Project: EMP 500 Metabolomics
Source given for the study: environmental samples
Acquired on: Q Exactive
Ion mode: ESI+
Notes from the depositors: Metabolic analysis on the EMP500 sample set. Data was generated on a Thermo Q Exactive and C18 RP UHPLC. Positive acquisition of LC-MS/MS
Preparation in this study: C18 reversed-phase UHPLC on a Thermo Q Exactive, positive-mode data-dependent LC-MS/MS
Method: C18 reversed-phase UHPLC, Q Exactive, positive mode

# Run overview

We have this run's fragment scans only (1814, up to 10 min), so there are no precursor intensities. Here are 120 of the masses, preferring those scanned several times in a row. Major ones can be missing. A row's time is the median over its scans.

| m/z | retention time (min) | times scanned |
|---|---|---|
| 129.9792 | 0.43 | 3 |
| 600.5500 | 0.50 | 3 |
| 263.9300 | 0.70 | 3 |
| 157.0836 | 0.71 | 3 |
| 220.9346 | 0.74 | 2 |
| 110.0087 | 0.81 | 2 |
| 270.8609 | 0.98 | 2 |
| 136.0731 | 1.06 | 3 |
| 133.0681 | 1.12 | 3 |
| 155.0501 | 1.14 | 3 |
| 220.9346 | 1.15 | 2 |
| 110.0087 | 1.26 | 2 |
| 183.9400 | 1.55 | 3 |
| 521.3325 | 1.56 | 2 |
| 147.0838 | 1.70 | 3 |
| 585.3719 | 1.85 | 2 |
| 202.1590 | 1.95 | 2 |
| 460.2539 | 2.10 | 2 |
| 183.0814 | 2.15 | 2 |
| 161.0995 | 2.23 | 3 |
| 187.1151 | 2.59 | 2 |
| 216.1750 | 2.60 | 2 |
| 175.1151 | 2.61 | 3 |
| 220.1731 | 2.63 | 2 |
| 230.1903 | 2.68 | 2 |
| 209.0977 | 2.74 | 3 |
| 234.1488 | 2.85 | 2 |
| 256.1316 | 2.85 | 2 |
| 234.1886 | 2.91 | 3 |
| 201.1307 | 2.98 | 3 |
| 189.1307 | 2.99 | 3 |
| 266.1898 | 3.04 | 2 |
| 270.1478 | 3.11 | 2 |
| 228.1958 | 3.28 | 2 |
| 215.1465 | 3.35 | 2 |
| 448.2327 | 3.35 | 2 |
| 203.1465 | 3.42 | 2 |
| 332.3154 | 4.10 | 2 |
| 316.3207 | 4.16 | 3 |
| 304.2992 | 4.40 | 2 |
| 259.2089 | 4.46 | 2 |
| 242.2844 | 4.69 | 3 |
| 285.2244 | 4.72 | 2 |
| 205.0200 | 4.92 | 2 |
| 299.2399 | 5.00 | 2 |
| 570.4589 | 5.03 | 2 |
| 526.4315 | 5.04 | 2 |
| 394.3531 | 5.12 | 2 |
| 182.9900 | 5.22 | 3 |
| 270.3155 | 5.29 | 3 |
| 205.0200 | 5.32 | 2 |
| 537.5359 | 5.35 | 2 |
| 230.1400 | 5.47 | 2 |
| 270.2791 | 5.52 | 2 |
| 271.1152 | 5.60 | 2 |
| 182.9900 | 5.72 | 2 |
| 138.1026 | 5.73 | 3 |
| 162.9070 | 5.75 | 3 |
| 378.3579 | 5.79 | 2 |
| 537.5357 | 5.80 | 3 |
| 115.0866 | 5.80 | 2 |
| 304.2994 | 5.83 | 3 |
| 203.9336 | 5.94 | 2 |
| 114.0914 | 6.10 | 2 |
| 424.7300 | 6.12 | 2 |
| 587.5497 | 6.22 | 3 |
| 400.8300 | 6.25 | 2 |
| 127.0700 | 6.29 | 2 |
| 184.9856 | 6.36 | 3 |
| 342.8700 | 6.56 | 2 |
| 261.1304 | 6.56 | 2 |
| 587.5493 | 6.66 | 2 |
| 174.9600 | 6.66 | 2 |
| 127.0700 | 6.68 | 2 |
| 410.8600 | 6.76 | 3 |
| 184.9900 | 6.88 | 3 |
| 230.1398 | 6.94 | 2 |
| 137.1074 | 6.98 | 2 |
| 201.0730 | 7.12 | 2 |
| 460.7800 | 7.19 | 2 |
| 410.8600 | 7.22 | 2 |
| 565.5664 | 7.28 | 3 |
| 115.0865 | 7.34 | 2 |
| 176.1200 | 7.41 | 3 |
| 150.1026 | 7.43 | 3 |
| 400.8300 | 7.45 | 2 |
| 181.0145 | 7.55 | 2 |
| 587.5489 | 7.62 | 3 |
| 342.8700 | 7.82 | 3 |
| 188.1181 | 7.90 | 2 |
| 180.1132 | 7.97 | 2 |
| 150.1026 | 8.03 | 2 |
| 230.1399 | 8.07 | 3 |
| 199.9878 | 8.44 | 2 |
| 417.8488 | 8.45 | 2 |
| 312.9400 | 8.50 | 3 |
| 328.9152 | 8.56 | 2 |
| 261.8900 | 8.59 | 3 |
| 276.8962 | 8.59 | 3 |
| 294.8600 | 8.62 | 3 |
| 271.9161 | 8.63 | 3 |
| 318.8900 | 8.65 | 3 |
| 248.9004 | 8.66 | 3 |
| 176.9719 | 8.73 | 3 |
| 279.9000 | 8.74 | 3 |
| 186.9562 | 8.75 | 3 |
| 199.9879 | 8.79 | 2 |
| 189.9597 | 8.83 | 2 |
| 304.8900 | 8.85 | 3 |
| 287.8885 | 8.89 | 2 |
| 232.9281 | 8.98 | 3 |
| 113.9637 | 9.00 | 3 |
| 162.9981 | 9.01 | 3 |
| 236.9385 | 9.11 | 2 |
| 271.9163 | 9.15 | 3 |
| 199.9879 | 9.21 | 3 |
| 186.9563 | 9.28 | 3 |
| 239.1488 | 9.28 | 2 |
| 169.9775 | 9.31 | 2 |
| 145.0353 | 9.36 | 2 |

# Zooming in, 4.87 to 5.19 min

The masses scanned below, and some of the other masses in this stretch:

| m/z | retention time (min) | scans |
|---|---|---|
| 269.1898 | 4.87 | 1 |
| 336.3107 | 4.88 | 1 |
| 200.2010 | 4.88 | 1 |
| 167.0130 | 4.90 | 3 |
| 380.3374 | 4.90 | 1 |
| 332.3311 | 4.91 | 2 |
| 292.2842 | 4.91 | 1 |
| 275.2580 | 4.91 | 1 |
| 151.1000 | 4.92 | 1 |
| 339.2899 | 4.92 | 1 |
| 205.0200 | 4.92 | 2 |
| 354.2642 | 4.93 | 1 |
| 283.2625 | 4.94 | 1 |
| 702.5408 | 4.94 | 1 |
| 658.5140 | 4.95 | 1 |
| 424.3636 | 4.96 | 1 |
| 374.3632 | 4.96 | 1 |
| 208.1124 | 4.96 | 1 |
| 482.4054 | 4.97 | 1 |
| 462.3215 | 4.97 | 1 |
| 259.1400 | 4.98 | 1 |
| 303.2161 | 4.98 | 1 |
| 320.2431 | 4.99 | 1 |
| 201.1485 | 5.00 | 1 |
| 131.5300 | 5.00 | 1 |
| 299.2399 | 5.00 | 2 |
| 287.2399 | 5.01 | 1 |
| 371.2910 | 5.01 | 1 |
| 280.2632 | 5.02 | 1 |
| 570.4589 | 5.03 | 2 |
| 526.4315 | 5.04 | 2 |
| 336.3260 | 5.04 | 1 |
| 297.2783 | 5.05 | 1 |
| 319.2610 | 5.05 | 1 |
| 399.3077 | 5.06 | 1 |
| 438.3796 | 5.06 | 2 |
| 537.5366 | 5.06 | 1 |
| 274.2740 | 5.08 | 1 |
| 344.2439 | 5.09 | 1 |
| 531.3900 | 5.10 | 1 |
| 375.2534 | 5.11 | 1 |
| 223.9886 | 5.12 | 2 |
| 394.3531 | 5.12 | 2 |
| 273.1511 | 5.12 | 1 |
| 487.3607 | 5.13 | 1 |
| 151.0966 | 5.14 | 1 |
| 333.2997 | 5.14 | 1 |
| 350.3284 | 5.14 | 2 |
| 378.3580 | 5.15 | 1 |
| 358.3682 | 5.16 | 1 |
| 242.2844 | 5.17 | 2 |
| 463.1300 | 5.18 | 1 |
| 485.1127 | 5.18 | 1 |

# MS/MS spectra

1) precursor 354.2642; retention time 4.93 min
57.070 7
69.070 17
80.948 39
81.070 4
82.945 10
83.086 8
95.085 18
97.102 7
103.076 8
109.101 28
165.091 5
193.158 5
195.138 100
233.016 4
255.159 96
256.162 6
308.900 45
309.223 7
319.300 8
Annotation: Likely formula C20H32O4 ([M+NH4]+, ion C20H36NO4+).
Peaks:
  57.070 C4H9+
  69.070 C5H9+
  81.070 C6H9+
  83.086 C6H11+
  95.085 C7H11+
  97.102 C7H13+
  103.076 C5H11O2+
  109.101 C8H13+
  165.091 C10H13O2+
  193.158 C13H21O+
  195.138 C12H19O2+
  255.159 C14H23O4+

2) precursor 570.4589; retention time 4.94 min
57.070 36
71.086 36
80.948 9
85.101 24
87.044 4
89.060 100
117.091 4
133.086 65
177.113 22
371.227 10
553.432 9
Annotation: [M+NH4]+ of C29H60O9; a weak lead is CCCCCCCCCCCCCOCCOCCOCCOCCOCCOCCOCCOCCO or something close to it.
Possible structures for C29H60O9 [M+NH4]+ (probability):
  CCCCCCCCCCCCCOCCOCCOCCOCCOCCOCCOCCOCCO, p=0.41
  CC(C)CCCCCCCCCCOCCOCCOCCOCCOCCOCCOCCOCCO, p=0.10
  none of these, p=0.49
Peaks:
  57.070 C4H9+
  71.086 C5H11+
  85.101 C6H13+
  87.044 C4H7O2+
  89.060 C4H9O2+
  117.091 C6H13O2+
  133.086 C6H13O3+
  177.113 C8H17O4+
  371.227 C16H35O9+
  553.432 C29H61O9+

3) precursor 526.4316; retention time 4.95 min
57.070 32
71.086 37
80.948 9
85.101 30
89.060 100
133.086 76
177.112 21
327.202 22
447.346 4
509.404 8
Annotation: [M+NH4]+ of C27H56O8; probably CCCCCCCCCCCCCOCCOCCOCCOCCOCCOCCOCCO or a near isomer.
Peaks:
  57.070 C4H9+
  71.086 C5H11+
  85.101 C6H13+
  327.202 C14H31O8+
  509.404 C27H57O8+

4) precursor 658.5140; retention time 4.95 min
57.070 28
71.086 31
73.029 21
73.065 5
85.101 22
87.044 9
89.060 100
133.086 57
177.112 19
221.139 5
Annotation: [M+NH4]+ of C33H68O11; a weak lead is C13-Alcohol-10-ethoxylate, CCCCCCCCCCCCCOCCOCCOCCOCCOCCOCCOCCOCCOCCOCCO or something close to it. Class: Organooxygen compounds.
Peaks:
  57.070 C4H9+
  71.086 C5H11+
  73.029 C3H5O2+
  73.065 C4H9O+
  85.101 C6H13+
  87.044 C4H7O2+
  89.060 C4H9O2+
  133.086 C6H13O3+
  177.112 C8H17O4+
  221.139 C10H21O5+

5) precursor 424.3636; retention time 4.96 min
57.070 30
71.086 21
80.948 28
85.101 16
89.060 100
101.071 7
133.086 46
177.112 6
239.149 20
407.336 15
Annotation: [M+NH4]+ of C22H46O6; a weak lead is Laureth-5, CCCCCCCCCCCCOCCOCCOCCOCCOCCO or something close to it. Class: Organooxygen compounds.
Peaks:
  57.070 C4H9+
  71.086 C5H11+
  85.101 C6H13+
  239.149 C10H23O6+
  407.336 C22H47O6+

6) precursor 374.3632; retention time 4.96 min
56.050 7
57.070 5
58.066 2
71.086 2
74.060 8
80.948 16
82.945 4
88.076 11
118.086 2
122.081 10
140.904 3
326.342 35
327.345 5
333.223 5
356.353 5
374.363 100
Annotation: [M+H]+ of C22H47NO3; a weak lead is N,N-bis(2-hydroxyethyl)octadecan-1-amine oxide, CCCCCCCCCCCCCCCCCC[N+]([O-])(CCO)CCO or something close to it.
Peaks:
  56.050 C3H6N+
  57.070 C4H9+
  58.066 C3H8N+
  71.086 C5H11+
  74.060 C3H8NO+
  88.076 C4H10NO+
  118.086 C5H12NO2+
  122.081 C4H12NO3+
  326.342 C21H44NO+
  356.353 C22H46NO2+
  374.363 C22H48NO3+ precursor

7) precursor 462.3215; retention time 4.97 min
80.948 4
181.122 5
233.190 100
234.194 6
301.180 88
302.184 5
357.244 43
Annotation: Best ion formula, uncertain: C27H44NO5+.
Peaks:
  181.122 C11H17O2+
  233.190 C16H25O+
  301.180 C19H25O3+
  357.244 C23H33O3+

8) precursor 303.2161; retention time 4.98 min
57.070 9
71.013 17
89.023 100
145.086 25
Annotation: Tentatively dibutyl 2-butoxybutanedioate, CCCCOC(=O)CC(OCCCC)C(=O)OCCCC (C16H30O5, [M+H]+).
Possible structures for C16H30O5 [M+H]+ (probability):
  dibutyl 2-butoxybutanedioate, CCCCOC(=O)CC(OCCCC)C(=O)OCCCC, p=0.60
  bis(2-methylpropyl) 2-(2-methylpropoxy)butanedioate, CC(C)COC(=O)CC(OCC(C)C)C(=O)OCC(C)C, p=0.09
  none of these, p=0.31
Peaks:
  57.070 C4H9+
  71.013 C3H3O2+
  89.023 C3H5O3+
  145.086 C7H13O3+

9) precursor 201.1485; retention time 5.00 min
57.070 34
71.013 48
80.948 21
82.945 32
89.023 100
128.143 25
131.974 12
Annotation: Best ion formula, uncertain: C11H21O3+. The call may need more than this one scan.
Possible structures for C11H20O3 [M+H]+ (probability):
  octyl 3-oxopropanoate, CCCCCCCCOC(=O)CC=O, p=0.08
  butyl 3-butoxyprop-2-enoate, CCCCOC=CC(=O)OCCCC, p=0.06
  none of these, p=0.86
Peaks:
  57.070 C4H9+
  71.013 C3H3O2+
  89.023 C3H5O3+

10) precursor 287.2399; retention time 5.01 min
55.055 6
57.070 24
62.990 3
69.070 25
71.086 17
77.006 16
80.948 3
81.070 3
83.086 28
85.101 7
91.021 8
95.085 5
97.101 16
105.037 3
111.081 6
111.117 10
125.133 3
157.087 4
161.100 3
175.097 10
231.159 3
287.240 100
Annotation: By mass alone: 125.133 C9H17+, 111.117 C8H15+, 97.101 C7H13+, 85.101 C6H13+, 83.086 C6H11+, 81.070 C6H9+, 71.086 C5H11+, 69.070 C5H9+, 57.070 C4H9+, 55.055 C4H7+. Tentative formulas, best first: C17H35OS+, score 0.18.

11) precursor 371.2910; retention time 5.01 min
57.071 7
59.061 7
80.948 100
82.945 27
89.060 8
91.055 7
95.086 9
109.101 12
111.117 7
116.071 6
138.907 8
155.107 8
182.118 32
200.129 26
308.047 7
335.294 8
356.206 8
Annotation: Composition C20H39N2O4+; not identified further. A better scan would help confirm this. Much of the strong signal is not assigned to this ion.

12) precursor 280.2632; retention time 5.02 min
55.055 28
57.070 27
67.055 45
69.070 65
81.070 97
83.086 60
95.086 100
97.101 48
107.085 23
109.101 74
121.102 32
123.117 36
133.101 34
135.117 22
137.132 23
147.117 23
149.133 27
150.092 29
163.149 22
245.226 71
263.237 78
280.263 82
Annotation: A weak lead: FA 18:2 amide, C18H33NO, [M+H]+.
Peaks:
  55.055 C4H7+
  57.070 C4H9+
  67.055 C5H7+
  69.070 C5H9+
  81.070 C6H9+
  83.086 C6H11+
  95.086 C7H11+
  97.101 C7H13+
  107.085 C8H11+
  109.101 C8H13+
  121.102 C9H13+
  123.117 C9H15+
  133.101 C10H13+
  135.117 C10H15+
  137.132 C10H17+
  147.117 C11H15+
  149.133 C11H17+
  163.149 C12H19+
  245.226 C18H29+
  263.237 C18H31O+
  280.263 C18H34NO+ precursor

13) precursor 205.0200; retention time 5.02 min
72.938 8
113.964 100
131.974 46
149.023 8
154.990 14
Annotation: Reads as inorganic or metal-containing ion.

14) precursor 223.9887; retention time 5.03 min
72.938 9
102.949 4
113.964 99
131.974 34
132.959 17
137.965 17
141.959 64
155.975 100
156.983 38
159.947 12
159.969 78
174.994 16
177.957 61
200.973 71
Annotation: Reads as inorganic or metal-containing ion.

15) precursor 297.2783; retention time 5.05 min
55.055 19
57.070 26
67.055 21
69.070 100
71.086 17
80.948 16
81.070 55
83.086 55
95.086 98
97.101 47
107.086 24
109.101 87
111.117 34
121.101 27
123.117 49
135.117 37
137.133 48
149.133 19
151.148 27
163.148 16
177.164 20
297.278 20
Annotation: Likely formula C19H36O2 ([M+H]+, ion C19H37O2+).
Peaks:
  55.055 C4H7+
  57.070 C4H9+
  67.055 C5H7+
  69.070 C5H9+
  71.086 C5H11+
  81.070 C6H9+
  83.086 C6H11+
  95.086 C7H11+
  97.101 C7H13+
  107.086 C8H11+
  109.101 C8H13+
  111.117 C8H15+
  121.101 C9H13+
  123.117 C9H15+
  135.117 C10H15+
  137.133 C10H17+
  149.133 C11H17+
  151.148 C11H19+
  163.148 C12H19+
  297.278 C19H37O2+ precursor

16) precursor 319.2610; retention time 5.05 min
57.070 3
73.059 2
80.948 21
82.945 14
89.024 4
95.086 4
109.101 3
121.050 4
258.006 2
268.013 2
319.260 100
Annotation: Appears at about the same time as scan 15, and the two masses fit one molecule, C19H36O2, as [M+H]+ there and [M+Na]+ here. That would make the ion C19H36NaO2+.

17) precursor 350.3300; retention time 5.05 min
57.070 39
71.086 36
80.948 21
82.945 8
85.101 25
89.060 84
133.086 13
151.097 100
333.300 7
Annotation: By mass alone: 89.060 C4H9O2+, 85.101 C6H13+, 71.086 C5H11+, 57.070 C4H9+. Possible markers: 89.060 (polyethylene glycol unit).

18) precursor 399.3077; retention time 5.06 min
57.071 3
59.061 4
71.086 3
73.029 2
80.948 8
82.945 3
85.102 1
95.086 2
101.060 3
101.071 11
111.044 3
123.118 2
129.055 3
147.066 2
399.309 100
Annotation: Composition C21H44NaO5+; not identified further. Another ion of the same compound would help confirm this.

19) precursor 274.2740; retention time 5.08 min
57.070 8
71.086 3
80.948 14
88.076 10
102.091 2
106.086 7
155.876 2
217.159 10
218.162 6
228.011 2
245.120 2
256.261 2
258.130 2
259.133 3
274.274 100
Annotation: Composition C16H36NO2+; not identified further.

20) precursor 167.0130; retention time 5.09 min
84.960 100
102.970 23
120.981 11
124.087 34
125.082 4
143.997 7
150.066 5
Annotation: Reads as calcium adduct ion (CaC5H7N2O2+).

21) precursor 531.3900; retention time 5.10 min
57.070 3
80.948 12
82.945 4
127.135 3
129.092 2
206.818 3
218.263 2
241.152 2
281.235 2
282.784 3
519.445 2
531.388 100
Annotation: Comes out with scan 3, and together they fit one molecule, C27H56O8, as [M+NH4]+ there and [M+Na]+ here. The ion is then C27H56NaO8+.

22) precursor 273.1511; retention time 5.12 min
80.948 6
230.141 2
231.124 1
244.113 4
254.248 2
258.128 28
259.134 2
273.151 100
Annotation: Likely formula C15H17FN4 ([M+H]+, ion C15H18FN4+). A better scan would help confirm this.
Peaks:
  244.113 C13H13FN4+•
  258.128 C14H15FN4+•
  273.151 C15H18FN4+ precursor

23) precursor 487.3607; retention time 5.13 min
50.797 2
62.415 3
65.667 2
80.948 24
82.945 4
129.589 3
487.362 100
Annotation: Composition C25H52NaO7+; not identified further. Another ion of the same compound would help confirm this.

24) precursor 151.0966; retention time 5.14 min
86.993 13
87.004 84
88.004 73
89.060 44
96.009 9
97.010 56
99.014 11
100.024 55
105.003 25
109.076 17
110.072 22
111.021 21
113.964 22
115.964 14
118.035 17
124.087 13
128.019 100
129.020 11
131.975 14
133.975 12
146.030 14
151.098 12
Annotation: Composition C6H15O4+; not identified further. Much of the strong signal is not assigned to this ion.

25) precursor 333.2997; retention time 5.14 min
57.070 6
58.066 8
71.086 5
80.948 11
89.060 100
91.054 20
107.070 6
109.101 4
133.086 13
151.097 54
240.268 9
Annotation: [M+H]+ of C19H40O4; a weak lead is 2-[2-(2-tridecoxyethoxy)ethoxy]ethanol, CCCCCCCCCCCCCOCCOCCOCCO or something close to it. Class: Organooxygen compounds.
Peaks:
  57.070 C4H9+
  71.086 C5H11+
  91.054 C7H7+
  107.070 C4H11O3+
  109.101 C8H13+
  151.097 C6H15O4+

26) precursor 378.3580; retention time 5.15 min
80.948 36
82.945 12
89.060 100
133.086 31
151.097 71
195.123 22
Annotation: [M+NH4]+ of C21H44O4; a weak lead is 2-[2-(2-pentadecoxyethoxy)ethoxy]ethanol, CCCCCCCCCCCCCCCOCCOCCOCCO or something close to it.
Possible structures for C21H44O4 [M+NH4]+ (probability):
  2-[2-(2-pentadecoxyethoxy)ethoxy]ethanol, CCCCCCCCCCCCCCCOCCOCCOCCO, p=0.37
  none of these, p=0.63
Peaks:
  151.097 C6H15O4+

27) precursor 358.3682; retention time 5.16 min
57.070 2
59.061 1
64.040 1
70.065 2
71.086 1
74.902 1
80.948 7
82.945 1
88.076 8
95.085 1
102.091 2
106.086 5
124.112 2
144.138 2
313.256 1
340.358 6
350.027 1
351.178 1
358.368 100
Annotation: Likely formula C22H47NO2 ([M+H]+, ion C22H48NO2+).
Possible structures for C22H47NO2 [M+H]+ (probability):
  Stearyldiethanolamine, CCCCCCCCCCCCCCCCCCN(CCO)CCO, p=0.21
  none of these, p=0.79
Peaks:
  57.070 C4H9+
  64.040 CH6NO2+
  70.065 C4H8N+
  71.086 C5H11+
  88.076 C4H10NO+
  95.085 C7H11+
  102.091 C5H12NO+
  106.086 C4H12NO2+
  124.112 C8H14N+
  144.138 C8H18NO+
  340.358 C22H46NO+
  358.368 C22H48NO2+ precursor

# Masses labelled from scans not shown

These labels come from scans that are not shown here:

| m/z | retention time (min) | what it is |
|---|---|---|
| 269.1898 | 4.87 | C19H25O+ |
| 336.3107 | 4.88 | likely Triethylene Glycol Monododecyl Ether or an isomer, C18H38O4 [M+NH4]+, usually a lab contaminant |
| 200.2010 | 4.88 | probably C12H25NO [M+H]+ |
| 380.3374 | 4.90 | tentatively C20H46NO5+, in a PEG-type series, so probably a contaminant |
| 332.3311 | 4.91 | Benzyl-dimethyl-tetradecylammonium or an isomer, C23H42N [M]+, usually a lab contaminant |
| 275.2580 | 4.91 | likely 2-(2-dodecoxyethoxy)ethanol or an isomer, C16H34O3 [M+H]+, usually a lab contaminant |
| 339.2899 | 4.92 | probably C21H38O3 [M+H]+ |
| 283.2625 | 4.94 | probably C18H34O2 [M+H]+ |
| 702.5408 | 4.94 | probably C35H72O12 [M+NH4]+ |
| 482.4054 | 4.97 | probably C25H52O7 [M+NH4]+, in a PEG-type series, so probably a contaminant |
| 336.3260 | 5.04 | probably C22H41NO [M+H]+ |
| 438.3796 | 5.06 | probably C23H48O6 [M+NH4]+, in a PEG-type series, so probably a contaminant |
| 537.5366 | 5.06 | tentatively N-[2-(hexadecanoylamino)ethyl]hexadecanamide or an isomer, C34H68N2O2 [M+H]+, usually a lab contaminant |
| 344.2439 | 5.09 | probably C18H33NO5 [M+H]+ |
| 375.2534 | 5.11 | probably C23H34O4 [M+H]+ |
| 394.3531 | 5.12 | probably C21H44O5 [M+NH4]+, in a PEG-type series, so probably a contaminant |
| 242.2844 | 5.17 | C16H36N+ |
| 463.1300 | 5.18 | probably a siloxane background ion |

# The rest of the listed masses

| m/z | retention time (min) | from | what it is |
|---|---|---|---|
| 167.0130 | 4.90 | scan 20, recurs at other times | probably a calcium adduct ion (perhaps background, or a peak's tail) |
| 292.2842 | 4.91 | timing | probably [M+NH4]+ of the molecule that gives 275.2580 (likely 2-(2-dodecoxyethoxy)ethanol or an isomer), usually a lab contaminant |
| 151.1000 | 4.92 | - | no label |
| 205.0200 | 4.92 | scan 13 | probably an inorganic or metal-containing ion |
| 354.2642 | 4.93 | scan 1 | probably C20H32O4 [M+NH4]+ |
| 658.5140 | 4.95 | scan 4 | tentatively C13-Alcohol-10-ethoxylate or an isomer, C33H68O11 [M+NH4]+, usually a lab contaminant |
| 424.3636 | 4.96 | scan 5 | tentatively Laureth-5 or an isomer, C22H46O6 [M+NH4]+, usually a lab contaminant |
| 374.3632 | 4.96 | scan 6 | tentatively N,N-bis(2-hydroxyethyl)octadecan-1-amine oxide or an isomer, C22H47NO3 [M+H]+, usually a lab contaminant |
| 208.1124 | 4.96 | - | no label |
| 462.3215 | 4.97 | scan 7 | tentatively C27H44NO5+ |
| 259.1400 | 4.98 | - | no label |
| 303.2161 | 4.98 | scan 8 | tentatively dibutyl 2-butoxybutanedioate, C16H30O5 [M+H]+, usually a lab contaminant |
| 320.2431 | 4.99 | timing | probably [M+NH4]+ of the molecule that gives 303.2161 (tentatively dibutyl 2-butoxybutanedioate), usually a lab contaminant |
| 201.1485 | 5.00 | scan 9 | tentatively C11H21O3+ |
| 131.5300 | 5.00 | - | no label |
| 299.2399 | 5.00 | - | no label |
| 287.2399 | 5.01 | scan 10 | no label |
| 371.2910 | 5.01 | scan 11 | probably C20H39N2O4+ (the spectrum may be mixed) |
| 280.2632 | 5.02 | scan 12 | tentatively FA 18:2 amide, C18H33NO [M+H]+ |
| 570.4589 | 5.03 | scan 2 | tentatively CCCCCCCCCCCCCOCCOCCOCCOCCOCCOCCOCCOCCO or an isomer, C29H60O9 [M+NH4]+, usually a lab contaminant |
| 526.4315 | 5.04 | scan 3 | likely CCCCCCCCCCCCCOCCOCCOCCOCCOCCOCCOCCO or an isomer, C27H56O8 [M+NH4]+, usually a lab contaminant |
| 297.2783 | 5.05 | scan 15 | probably C19H36O2 [M+H]+ |
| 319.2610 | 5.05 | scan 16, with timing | probably [M+Na]+ of the molecule that gives 297.2783 (C19H36O2) |
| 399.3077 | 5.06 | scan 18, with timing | probably [M+Na]+ of the molecule that gives 394.3531 (C21H44O5), in a PEG-type series, so probably a contaminant |
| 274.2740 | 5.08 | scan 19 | probably C16H36NO2+ |
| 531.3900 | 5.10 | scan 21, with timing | probably [M+Na]+ of the molecule that gives 526.4315 (likely CCCCCCCCCCCCCOCCOCCOCCOCCOCCOCCOCCO or an isomer), usually a lab contaminant |
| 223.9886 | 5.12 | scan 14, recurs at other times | probably an inorganic or metal-containing ion (perhaps background, or a peak's tail) |
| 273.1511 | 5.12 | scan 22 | probably C15H17FN4 [M+H]+ |
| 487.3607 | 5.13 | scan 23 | probably C25H52NaO7+ |
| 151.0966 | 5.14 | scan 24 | probably C6H15O4+ (the spectrum may be mixed) |
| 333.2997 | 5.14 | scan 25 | tentatively 2-[2-(2-tridecoxyethoxy)ethoxy]ethanol or an isomer, C19H40O4 [M+H]+, usually a lab contaminant |
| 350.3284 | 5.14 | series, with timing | probably [M+NH4]+ of the molecule that gives 333.2997 (tentatively 2-[2-(2-tridecoxyethoxy)ethoxy]ethanol or an isomer), usually a lab contaminant |
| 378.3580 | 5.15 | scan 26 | tentatively 2-[2-(2-pentadecoxyethoxy)ethoxy]ethanol or an isomer, C21H44O4 [M+NH4]+, usually a lab contaminant |
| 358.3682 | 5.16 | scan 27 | probably C22H47NO2 [M+H]+ |
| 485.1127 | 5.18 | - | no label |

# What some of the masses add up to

- At 4.91 min, 2 masses probably come from one molecule, likely 2-(2-dodecoxyethoxy)ethanol or an isomer (C16H34O3), usually a lab contaminant: 275.2580 [M+H]+ and 292.2842 [M+NH4]+.
- At 4.98 min, 2 masses probably come from one molecule, tentatively dibutyl 2-butoxybutanedioate (C16H30O5), usually a lab contaminant: 303.2161 [M+H]+ and 320.2431 [M+NH4]+.
- At 5.04 min, 2 masses probably come from one molecule, likely CCCCCCCCCCCCCOCCOCCOCCOCCOCCOCCOCCO or an isomer (C27H56O8), usually a lab contaminant: 526.4315 [M+NH4]+ and 531.3900 [M+Na]+.
- At 5.05 min, 2 masses probably come from one molecule, C19H36O2: 297.2783 [M+H]+ and 319.2610 [M+Na]+.
- At 5.12 min, 2 masses probably come from one molecule, C21H44O5, in a PEG-type series, so probably a contaminant: 394.3531 [M+NH4]+ and 399.3077 [M+Na]+.
- At 5.14 min, 2 masses probably come from one molecule, tentatively 2-[2-(2-tridecoxyethoxy)ethoxy]ethanol or an isomer (C19H40O4), usually a lab contaminant: 333.2997 [M+H]+ and 350.3284 [M+NH4]+.